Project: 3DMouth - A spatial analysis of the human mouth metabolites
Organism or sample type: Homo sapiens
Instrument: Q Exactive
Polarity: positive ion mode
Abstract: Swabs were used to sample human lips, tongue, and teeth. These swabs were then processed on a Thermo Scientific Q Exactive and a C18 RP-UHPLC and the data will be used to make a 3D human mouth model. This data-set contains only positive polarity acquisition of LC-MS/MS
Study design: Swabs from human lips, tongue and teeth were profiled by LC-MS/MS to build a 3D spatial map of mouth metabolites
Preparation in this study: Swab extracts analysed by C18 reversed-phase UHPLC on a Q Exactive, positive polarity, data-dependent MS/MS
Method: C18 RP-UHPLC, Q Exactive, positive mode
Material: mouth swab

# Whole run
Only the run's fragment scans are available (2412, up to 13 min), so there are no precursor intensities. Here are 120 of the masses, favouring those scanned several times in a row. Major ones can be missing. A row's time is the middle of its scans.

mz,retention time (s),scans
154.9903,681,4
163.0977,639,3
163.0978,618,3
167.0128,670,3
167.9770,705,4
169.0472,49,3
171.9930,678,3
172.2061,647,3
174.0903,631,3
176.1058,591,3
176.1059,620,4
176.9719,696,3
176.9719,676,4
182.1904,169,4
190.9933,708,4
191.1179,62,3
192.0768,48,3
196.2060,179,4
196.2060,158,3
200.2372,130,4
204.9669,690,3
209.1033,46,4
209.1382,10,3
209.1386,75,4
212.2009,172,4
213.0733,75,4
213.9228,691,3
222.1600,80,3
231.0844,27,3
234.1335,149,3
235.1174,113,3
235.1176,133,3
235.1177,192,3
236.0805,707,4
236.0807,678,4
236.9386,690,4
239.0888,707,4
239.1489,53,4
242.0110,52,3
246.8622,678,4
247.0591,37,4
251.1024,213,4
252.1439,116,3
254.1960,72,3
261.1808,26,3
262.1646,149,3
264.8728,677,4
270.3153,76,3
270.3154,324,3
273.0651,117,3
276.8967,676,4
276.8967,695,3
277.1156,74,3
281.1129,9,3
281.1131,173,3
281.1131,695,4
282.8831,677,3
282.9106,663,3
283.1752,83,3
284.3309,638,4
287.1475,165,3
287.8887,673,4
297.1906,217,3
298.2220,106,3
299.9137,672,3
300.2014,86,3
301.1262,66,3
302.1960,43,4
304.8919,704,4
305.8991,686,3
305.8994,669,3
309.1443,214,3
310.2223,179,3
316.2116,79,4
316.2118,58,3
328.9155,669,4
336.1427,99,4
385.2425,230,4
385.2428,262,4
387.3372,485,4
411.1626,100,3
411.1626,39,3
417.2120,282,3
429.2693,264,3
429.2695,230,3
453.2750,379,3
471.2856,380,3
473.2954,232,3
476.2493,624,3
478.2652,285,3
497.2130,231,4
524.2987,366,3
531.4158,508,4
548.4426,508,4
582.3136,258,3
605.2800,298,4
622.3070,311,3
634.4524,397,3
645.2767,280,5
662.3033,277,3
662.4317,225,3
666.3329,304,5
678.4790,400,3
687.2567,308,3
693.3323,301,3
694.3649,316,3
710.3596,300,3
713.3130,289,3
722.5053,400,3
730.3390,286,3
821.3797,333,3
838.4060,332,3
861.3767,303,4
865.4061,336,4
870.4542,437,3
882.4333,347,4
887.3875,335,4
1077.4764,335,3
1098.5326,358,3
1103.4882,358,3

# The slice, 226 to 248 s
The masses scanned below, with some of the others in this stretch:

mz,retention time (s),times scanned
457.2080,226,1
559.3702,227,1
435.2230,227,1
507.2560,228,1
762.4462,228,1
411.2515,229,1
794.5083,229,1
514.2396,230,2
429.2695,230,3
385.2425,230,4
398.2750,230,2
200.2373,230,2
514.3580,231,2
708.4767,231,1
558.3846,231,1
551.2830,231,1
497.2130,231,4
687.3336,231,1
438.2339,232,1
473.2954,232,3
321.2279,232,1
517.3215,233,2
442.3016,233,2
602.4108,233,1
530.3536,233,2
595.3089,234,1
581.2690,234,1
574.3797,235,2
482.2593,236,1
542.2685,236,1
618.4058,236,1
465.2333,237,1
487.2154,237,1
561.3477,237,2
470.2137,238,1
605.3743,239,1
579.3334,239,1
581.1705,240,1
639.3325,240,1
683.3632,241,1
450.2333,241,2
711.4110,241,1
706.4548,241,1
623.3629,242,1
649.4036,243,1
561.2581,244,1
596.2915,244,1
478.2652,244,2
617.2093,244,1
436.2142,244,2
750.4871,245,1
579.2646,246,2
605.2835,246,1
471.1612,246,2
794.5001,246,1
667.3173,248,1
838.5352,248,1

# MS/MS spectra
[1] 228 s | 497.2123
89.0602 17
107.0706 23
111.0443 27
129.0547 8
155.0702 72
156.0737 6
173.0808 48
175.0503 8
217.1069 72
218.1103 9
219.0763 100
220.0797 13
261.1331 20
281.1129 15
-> Probably not a sample metabolite as such: magnesium adduct ion, MgC17H37N4O9S+. Confidence 0.82.

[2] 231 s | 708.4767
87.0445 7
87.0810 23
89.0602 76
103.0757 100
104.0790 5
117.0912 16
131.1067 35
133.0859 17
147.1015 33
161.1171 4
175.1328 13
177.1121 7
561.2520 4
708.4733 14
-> C32H70NO15+; most likely C32H66O15 as [M+NH4]+. No structure assigned. Confidence 0.73.

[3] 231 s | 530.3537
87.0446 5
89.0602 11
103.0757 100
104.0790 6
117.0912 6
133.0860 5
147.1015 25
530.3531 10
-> Tentatively C=CCOCCOCCOCCOCCOCCOCCOCCOCCOCCOCCOC (C24H48O11, [M+NH4]+). Confidence 0.55.
Candidates for C24H48O11 [M+NH4]+, with the chance of each:
- C=CCOCCOCCOCCOCCOCCOCCOCCOCCOCCOCCOC 55%
- C=COCCCOCCOCCOCCOCCOCCOCCOCCOCCOCCOC 3%
- other 42%

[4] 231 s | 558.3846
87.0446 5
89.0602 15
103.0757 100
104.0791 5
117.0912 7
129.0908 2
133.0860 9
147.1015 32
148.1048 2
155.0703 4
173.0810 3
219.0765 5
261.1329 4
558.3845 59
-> Assigned product ions: 147.1015 C7H15O3+, 117.0912 C6H13O2+, 103.0757 C5H11O2+, 89.0602 C4H9O2+. C26H56NO11+; most likely C26H52O11 as [M+NH4]+. No structure assigned. Confidence 0.86.
Candidates, with the chance of each:
- COCCOCCOCCOCCOCCOCCOCCOCCOCCCCC(=O)OC(C)(C)C as [M+NH4]+ (in silico) 8%
- CCCNCCOCCOCCOCCOCCOCCOCCOCCOCCOCCOCCOC as [M+H]+ 7%
- COCCOCCOCCOCCOCCOCCOCCOCCOC(C)C(=O)OC(C)CC(C)C as [M+NH4]+ 3%
- other 82%

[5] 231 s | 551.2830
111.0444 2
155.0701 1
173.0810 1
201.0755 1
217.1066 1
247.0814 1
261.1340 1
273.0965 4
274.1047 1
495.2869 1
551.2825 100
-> Appears at about the same time as scan 3, and together they fit one molecule, C24H48O11, as [M+NH4]+ there and [M+K]+ here. So this ion is probably C24H48KO11+.

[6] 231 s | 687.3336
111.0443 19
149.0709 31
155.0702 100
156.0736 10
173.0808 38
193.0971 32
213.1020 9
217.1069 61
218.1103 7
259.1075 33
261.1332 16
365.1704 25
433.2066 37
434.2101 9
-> Fragments: 259.1075 C14H15N2O3+, 193.0971 C10H13N2O2+, 149.0709 C8H9N2O+. Ion formula probably C32H51N2O14+. Confidence 0.85.

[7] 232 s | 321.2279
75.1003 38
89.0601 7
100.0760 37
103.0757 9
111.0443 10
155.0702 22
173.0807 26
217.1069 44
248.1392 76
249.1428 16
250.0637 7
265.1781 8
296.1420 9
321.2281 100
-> Assigned ions: 248.1392 C13H18N3O2+, 100.0760 C5H10NO+. [M+H]+ of C17H28N4O2; a weak lead is CCN(CC)C(=O)Nc1ccc(C)c(NC(=O)N(CC)CC)c1 or something close to it. Confidence 0.50.
Candidates for C17H28N4O2 [M+H]+, with the chance of each:
- CCN(CC)C(=O)Nc1ccc(C)c(NC(=O)N(CC)CC)c1 31%
- CCN(CC)C(=O)Nc1cccc(NC(=O)N(CC)CC)c1C 4%
- other 65%

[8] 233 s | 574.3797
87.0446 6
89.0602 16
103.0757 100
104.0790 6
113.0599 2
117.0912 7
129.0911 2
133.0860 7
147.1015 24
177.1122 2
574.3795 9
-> Tentatively C=CCOCCOCCOCCOCCOCCOCCOCCOCCOCCOCCOCCOC (C26H52O12, [M+NH4]+). Confidence 0.50. Likely class: Organooxygen compounds.
Candidates for C26H52O12 [M+NH4]+, with the chance of each:
- C=CCOCCOCCOCCOCCOCCOCCOCCOCCOCCOCCOCCOC 50%
- COCCOCCOCCOCCOCCOCCOCCOCCOCCOCCOC1CCCCO1 6%
- COCCOCCOCCOCCOCCOCCOCCOCCOCCOCCC(=O)OC(C)(C)C 5%
- other 39%

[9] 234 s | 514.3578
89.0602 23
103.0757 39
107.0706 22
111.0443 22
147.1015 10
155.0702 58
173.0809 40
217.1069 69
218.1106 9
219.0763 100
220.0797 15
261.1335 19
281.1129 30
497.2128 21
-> Low-mass fragments fit 107.0706 C4H11O3+, 89.0602 C4H9O2+. Often a marker: 89.0602 (polyethylene glycol unit); isomers are possible.

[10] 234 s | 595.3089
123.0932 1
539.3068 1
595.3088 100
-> Elutes with scan 8, and together they fit one molecule, C26H52O12, as [M+NH4]+ there and [M+K]+ here. That would make the ion C26H52KO12+.

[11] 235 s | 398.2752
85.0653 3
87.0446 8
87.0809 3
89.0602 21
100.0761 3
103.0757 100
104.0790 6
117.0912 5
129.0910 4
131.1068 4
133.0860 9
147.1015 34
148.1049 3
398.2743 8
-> Assigned product ions: 147.1015 C7H15O3+, 103.0757 C5H11O2+, 89.0602 C4H9O2+. Tentatively C=CCOCCOCCOCCOCCOCCOCCOCCOC (C18H36O8, [M+NH4]+). Confidence 0.68.
Candidates for C18H36O8 [M+NH4]+, with the chance of each:
- C=CCOCCOCCOCCOCCOCCOCCOCCOC 68%
- other 32%

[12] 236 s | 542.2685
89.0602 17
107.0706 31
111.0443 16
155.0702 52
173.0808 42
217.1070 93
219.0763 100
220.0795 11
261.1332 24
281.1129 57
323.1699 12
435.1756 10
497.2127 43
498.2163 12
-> Mass differences fit C2H7N to 497.2127. Low-mass fragments fit 107.0706 C4H11O3+, 89.0602 C4H9O2+. Often a marker: 89.0602 (polyethylene glycol unit); isomers are possible.

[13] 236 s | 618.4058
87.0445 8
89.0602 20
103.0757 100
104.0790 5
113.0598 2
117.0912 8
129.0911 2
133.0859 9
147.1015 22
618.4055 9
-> Fragments: 147.1015 C7H15O3+, 103.0757 C5H11O2+. Tentatively C=CCOCCOCCOCCOCCOCCOCCOCCOCCOCCOCCOCCOCCOC (C28H56O13, [M+NH4]+). Confidence 0.57. Likely class: Organooxygen compounds.
Candidates for C28H56O13 [M+NH4]+, with the chance of each:
- C=CCOCCOCCOCCOCCOCCOCCOCCOCCOCCOCCOCCOCCOC 57%
- COCCOCCOCCOCCOCCOCCOCCOCCOCCOCCOCCOC1CCCCO1 5%
- C=COCCCOCCOCCOCCOCCOCCOCCOCCOCCOCCOCCOCCOC 3%
- other 35%

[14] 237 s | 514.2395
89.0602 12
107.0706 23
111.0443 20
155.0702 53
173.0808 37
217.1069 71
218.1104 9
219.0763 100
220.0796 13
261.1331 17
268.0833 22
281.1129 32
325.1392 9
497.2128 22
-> Peaks explained: 281.1129 C13H17N2O5+, 219.0763 C11H11N2O3+. Ion formula probably C23H36N3O10+. Confidence 0.53.

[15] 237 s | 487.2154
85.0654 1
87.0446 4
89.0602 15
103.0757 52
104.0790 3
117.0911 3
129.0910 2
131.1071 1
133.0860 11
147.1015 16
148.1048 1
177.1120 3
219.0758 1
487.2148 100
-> C21H36NaO11+; most likely C21H36O11 as [M+Na]+. No structure assigned. Another ion of the same compound would help confirm this. Confidence 0.88.

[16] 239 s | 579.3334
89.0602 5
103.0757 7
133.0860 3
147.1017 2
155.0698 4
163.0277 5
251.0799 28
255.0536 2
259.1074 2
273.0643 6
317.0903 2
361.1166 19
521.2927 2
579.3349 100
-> Comes out with scan 8, and the two masses fit one molecule, C26H52O12, as [M+NH4]+ there and [M+Na]+ here. So this ion is probably C26H52NaO12+.

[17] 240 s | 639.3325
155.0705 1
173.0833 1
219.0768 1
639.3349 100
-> Appears at about the same time as scan 13, and together they fit one molecule, C28H56O13, as [M+NH4]+ there and [M+K]+ here. That would make the ion C28H56KO13+.

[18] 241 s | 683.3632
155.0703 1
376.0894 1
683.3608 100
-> C30H60KO14+; most likely C30H60O14 as [M+K]+. No structure assigned. Another ion of the same compound would help confirm this. Confidence 0.90.

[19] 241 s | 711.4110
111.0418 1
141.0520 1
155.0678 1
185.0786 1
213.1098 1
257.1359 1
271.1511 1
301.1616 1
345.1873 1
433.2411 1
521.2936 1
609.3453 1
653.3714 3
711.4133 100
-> Ion formula probably C32H64NaO15+. Confidence 0.65.
Candidates for C32H64O15 [M+Na]+, with the chance of each:
- C=CCOCCOCCOCCOCCOCCOCCOCCOCCOCCOCCOCCOCCOCCOCCOC 23%
- other 77%

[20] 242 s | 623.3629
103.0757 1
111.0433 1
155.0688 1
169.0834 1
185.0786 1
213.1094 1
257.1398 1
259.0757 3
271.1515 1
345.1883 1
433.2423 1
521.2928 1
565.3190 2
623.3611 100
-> Ion formula probably C28H56NaO13+. Confidence 0.80.
Candidates for C28H56O13 [M+Na]+, with the chance of each:
- C=CCOCCOCCOCCOCCOCCOCCOCCOCCOCCOCCOCCOCCOC 18%
- other 82%

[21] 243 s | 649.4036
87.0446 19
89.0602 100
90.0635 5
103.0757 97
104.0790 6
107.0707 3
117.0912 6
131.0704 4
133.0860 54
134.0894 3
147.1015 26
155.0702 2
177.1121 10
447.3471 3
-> Tentatively COCCOCCOCCOCCOCCOCCOCCOCCOCCOCCOCCOCCOCCOCCO (C29H60O15, [M+H]+). Confidence 0.56.
Candidates for C29H60O15 [M+H]+, with the chance of each:
- COCCOCCOCCOCCOCCOCCOCCOCCOCCOCCOCCOCCOCCOCCO 56%
- other 44%

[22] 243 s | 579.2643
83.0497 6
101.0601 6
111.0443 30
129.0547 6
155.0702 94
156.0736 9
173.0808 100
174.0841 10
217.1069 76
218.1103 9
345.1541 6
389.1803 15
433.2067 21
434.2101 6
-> C26H43O14+; most likely C26H42O14 as [M+H]+. No structure assigned. Confidence 0.72.
Candidates for C26H42O14 [M+H]+, with the chance of each:
- O=C(O)CCCCC(=O)OCCOCCOC(=O)CCCCC(=O)OCCOCCOC(=O)CCCCC(=O)O (in silico) 18%
- other 82%

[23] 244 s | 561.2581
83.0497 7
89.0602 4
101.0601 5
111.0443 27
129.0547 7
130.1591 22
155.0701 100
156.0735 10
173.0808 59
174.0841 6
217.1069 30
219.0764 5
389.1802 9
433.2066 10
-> Elutes with scan 22, and the two masses fit one molecule, C26H42O14, as [M+H]+ there and [M+H-H2O]+ here. So this ion is probably C26H41O13+.

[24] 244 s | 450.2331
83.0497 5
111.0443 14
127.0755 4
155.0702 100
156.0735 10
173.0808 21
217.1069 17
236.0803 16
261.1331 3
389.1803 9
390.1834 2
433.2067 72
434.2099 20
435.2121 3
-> Likely 1,4,7,14,17,20-hexaoxacyclohexacosane-8,13,21,26-tetrone, O=C1CCCCC(=O)OCCOCCOC(=O)CCCCC(=O)OCCOCCO1 (C20H32O10, [M+NH4]+). Confidence 0.74.
Candidates for C20H32O10 [M+NH4]+, with the chance of each:
- 1,4,7,14,17,20-hexaoxacyclohexacosane-8,13,21,26-tetrone, O=C1CCCCC(=O)OCCOCCOC(=O)CCCCC(=O)OCCOCCO1 74%
- other 26%

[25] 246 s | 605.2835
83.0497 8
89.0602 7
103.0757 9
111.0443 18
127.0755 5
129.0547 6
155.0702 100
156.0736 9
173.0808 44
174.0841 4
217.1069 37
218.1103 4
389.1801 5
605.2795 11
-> Ion formula probably C28H45O14+. A better scan would help confirm this. Confidence 0.70.

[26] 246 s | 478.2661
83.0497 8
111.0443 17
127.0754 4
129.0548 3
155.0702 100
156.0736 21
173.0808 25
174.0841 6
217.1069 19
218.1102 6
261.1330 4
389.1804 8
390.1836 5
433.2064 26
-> C22H40NO10+; most likely C22H36O10 as [M+NH4]+. No structure assigned. A better scan would help confirm this. Confidence 0.73.

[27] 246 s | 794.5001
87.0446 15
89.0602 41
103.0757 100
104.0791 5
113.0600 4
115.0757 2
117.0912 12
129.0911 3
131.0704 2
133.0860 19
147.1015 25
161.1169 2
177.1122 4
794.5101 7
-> Low-mass fragments fit 89.0602 C4H9O2+, 87.0446 C4H7O2+. Often a marker: 89.0602 (polyethylene glycol unit); isomers are possible.

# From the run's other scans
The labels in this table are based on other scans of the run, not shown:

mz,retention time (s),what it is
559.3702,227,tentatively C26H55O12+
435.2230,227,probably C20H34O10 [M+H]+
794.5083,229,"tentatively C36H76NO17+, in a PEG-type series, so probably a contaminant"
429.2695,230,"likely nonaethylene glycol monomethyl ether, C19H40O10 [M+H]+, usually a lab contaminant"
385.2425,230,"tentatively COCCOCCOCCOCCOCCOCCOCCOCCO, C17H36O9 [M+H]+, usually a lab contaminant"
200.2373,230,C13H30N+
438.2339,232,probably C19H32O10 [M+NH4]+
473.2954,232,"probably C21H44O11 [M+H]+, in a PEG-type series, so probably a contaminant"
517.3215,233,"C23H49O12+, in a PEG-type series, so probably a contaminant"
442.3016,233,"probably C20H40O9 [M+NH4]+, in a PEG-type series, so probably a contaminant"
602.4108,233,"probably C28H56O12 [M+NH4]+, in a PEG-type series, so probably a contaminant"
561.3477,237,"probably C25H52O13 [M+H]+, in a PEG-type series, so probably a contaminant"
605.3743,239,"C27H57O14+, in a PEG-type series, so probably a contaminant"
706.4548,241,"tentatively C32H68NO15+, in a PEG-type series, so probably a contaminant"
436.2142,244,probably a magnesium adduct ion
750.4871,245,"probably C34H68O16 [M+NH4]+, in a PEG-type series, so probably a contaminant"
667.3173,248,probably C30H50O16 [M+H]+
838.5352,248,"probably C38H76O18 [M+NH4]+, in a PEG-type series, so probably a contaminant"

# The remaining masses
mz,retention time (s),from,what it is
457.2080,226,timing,probably [M+Na]+ of the molecule that gives 435.2230 (C20H34O10)
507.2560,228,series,"likely an ethoxylated polymer, in a series 44.026 Da apart in neutral mass"
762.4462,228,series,"likely an ethoxylated polymer, in a series 44.026 Da apart in neutral mass"
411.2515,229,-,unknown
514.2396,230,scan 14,tentatively C23H36N3O10+
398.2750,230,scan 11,"tentatively C=CCOCCOCCOCCOCCOCCOCCOCCOC, C18H36O8 [M+NH4]+, usually a lab contaminant"
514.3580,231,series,"likely an ethoxylated polymer, in a series 44.026 Da apart in neutral mass"
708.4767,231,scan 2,"probably C32H66O15 [M+NH4]+, in a PEG-type series, so probably a contaminant"
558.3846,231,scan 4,"probably C26H52O11 [M+NH4]+, in a PEG-type series, so probably a contaminant"
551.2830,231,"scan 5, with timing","probably [M+K]+ of the molecule that gives 530.3536 (tentatively C=CCOCCOCCOCCOCCOCCOCCOCCOCCOCCOCCOC), usually a lab contaminant"
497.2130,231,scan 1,probably a magnesium adduct ion
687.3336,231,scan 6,tentatively C32H51N2O14+
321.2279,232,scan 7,"tentatively CCN(CC)C(=O)Nc1ccc(C)c(NC(=O)N(CC)CC)c1 or an isomer, C17H28N4O2 [M+H]+"
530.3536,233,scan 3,"tentatively C=CCOCCOCCOCCOCCOCCOCCOCCOCCOCCOCCOC, C24H48O11 [M+NH4]+, usually a lab contaminant"
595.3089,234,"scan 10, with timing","probably [M+K]+ of the molecule that gives 574.3797 (tentatively C=CCOCCOCCOCCOCCOCCOCCOCCOCCOCCOCCOCCOC), usually a lab contaminant"
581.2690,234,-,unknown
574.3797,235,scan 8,"tentatively C=CCOCCOCCOCCOCCOCCOCCOCCOCCOCCOCCOCCOC, C26H52O12 [M+NH4]+, usually a lab contaminant"
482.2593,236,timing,probably [M+NH4]+ of the molecule that gives 487.2154 (C21H36O11)
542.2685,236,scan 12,unknown
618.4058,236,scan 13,"tentatively C=CCOCCOCCOCCOCCOCCOCCOCCOCCOCCOCCOCCOCCOC, C28H56O13 [M+NH4]+, usually a lab contaminant"
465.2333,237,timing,probably [M+H]+ of the molecule that gives 487.2154 (C21H36O11)
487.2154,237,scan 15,probably C21H36O11 [M+Na]+
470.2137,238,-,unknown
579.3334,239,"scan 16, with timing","probably [M+Na]+ of the molecule that gives 574.3797 (tentatively C=CCOCCOCCOCCOCCOCCOCCOCCOCCOCCOCCOCCOC), usually a lab contaminant"
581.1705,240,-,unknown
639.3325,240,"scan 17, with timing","probably [M+K]+ of the molecule that gives 618.4058 (tentatively C=CCOCCOCCOCCOCCOCCOCCOCCOCCOCCOCCOCCOCCOC), usually a lab contaminant"
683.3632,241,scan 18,"probably C30H60O14 [M+K]+, in a PEG-type series, so probably a contaminant"
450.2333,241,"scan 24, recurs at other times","likely 1,4,7,14,17,20-hexaoxacyclohexacosane-8,13,21,26-tetrone, C20H32O10 [M+NH4]+, usually a lab contaminant (perhaps background, or a peak's tail)"
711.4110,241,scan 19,tentatively C32H64NaO15+
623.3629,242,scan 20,tentatively C28H56NaO13+
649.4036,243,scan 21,"tentatively COCCOCCOCCOCCOCCOCCOCCOCCOCCOCCOCCOCCOCCOCCO, C29H60O15 [M+H]+, usually a lab contaminant"
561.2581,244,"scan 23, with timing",probably [M+H-H2O]+ of the molecule that gives 579.2646 (C26H42O14)
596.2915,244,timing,probably [M+NH4]+ of the molecule that gives 579.2646 (C26H42O14)
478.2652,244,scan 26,probably C22H36O10 [M+NH4]+
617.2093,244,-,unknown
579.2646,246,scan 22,probably C26H42O14 [M+H]+
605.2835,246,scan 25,tentatively C28H45O14+
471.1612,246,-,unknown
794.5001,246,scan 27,unknown

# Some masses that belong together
- At 227 s, 2 masses probably come from one molecule, C20H34O10: 435.2230 [M+H]+ and 457.2080 [M+Na]+.
- At 233 s, 2 masses probably come from one molecule, tentatively C=CCOCCOCCOCCOCCOCCOCCOCCOCCOCCOCCOC (C24H48O11), usually a lab contaminant: 530.3536 [M+NH4]+ and 551.2830 [M+K]+.
- At 235 s, 3 masses probably come from one molecule, tentatively C=CCOCCOCCOCCOCCOCCOCCOCCOCCOCCOCCOCCOC (C26H52O12), usually a lab contaminant: 574.3797 [M+NH4]+, 579.3334 [M+Na]+ and 595.3089 [M+K]+.
- At 236 s, 2 masses probably come from one molecule, tentatively C=CCOCCOCCOCCOCCOCCOCCOCCOCCOCCOCCOCCOCCOC (C28H56O13), usually a lab contaminant: 618.4058 [M+NH4]+ and 639.3325 [M+K]+.
- At 237 s, 3 masses probably come from one molecule, C21H36O11: 487.2154 [M+Na]+, 465.2333 [M+H]+ and 482.2593 [M+NH4]+.
- At 246 s, 3 masses probably come from one molecule, C26H42O14: 579.2646 [M+H]+, 596.2915 [M+NH4]+ and 561.2581 [M+H-H2O]+.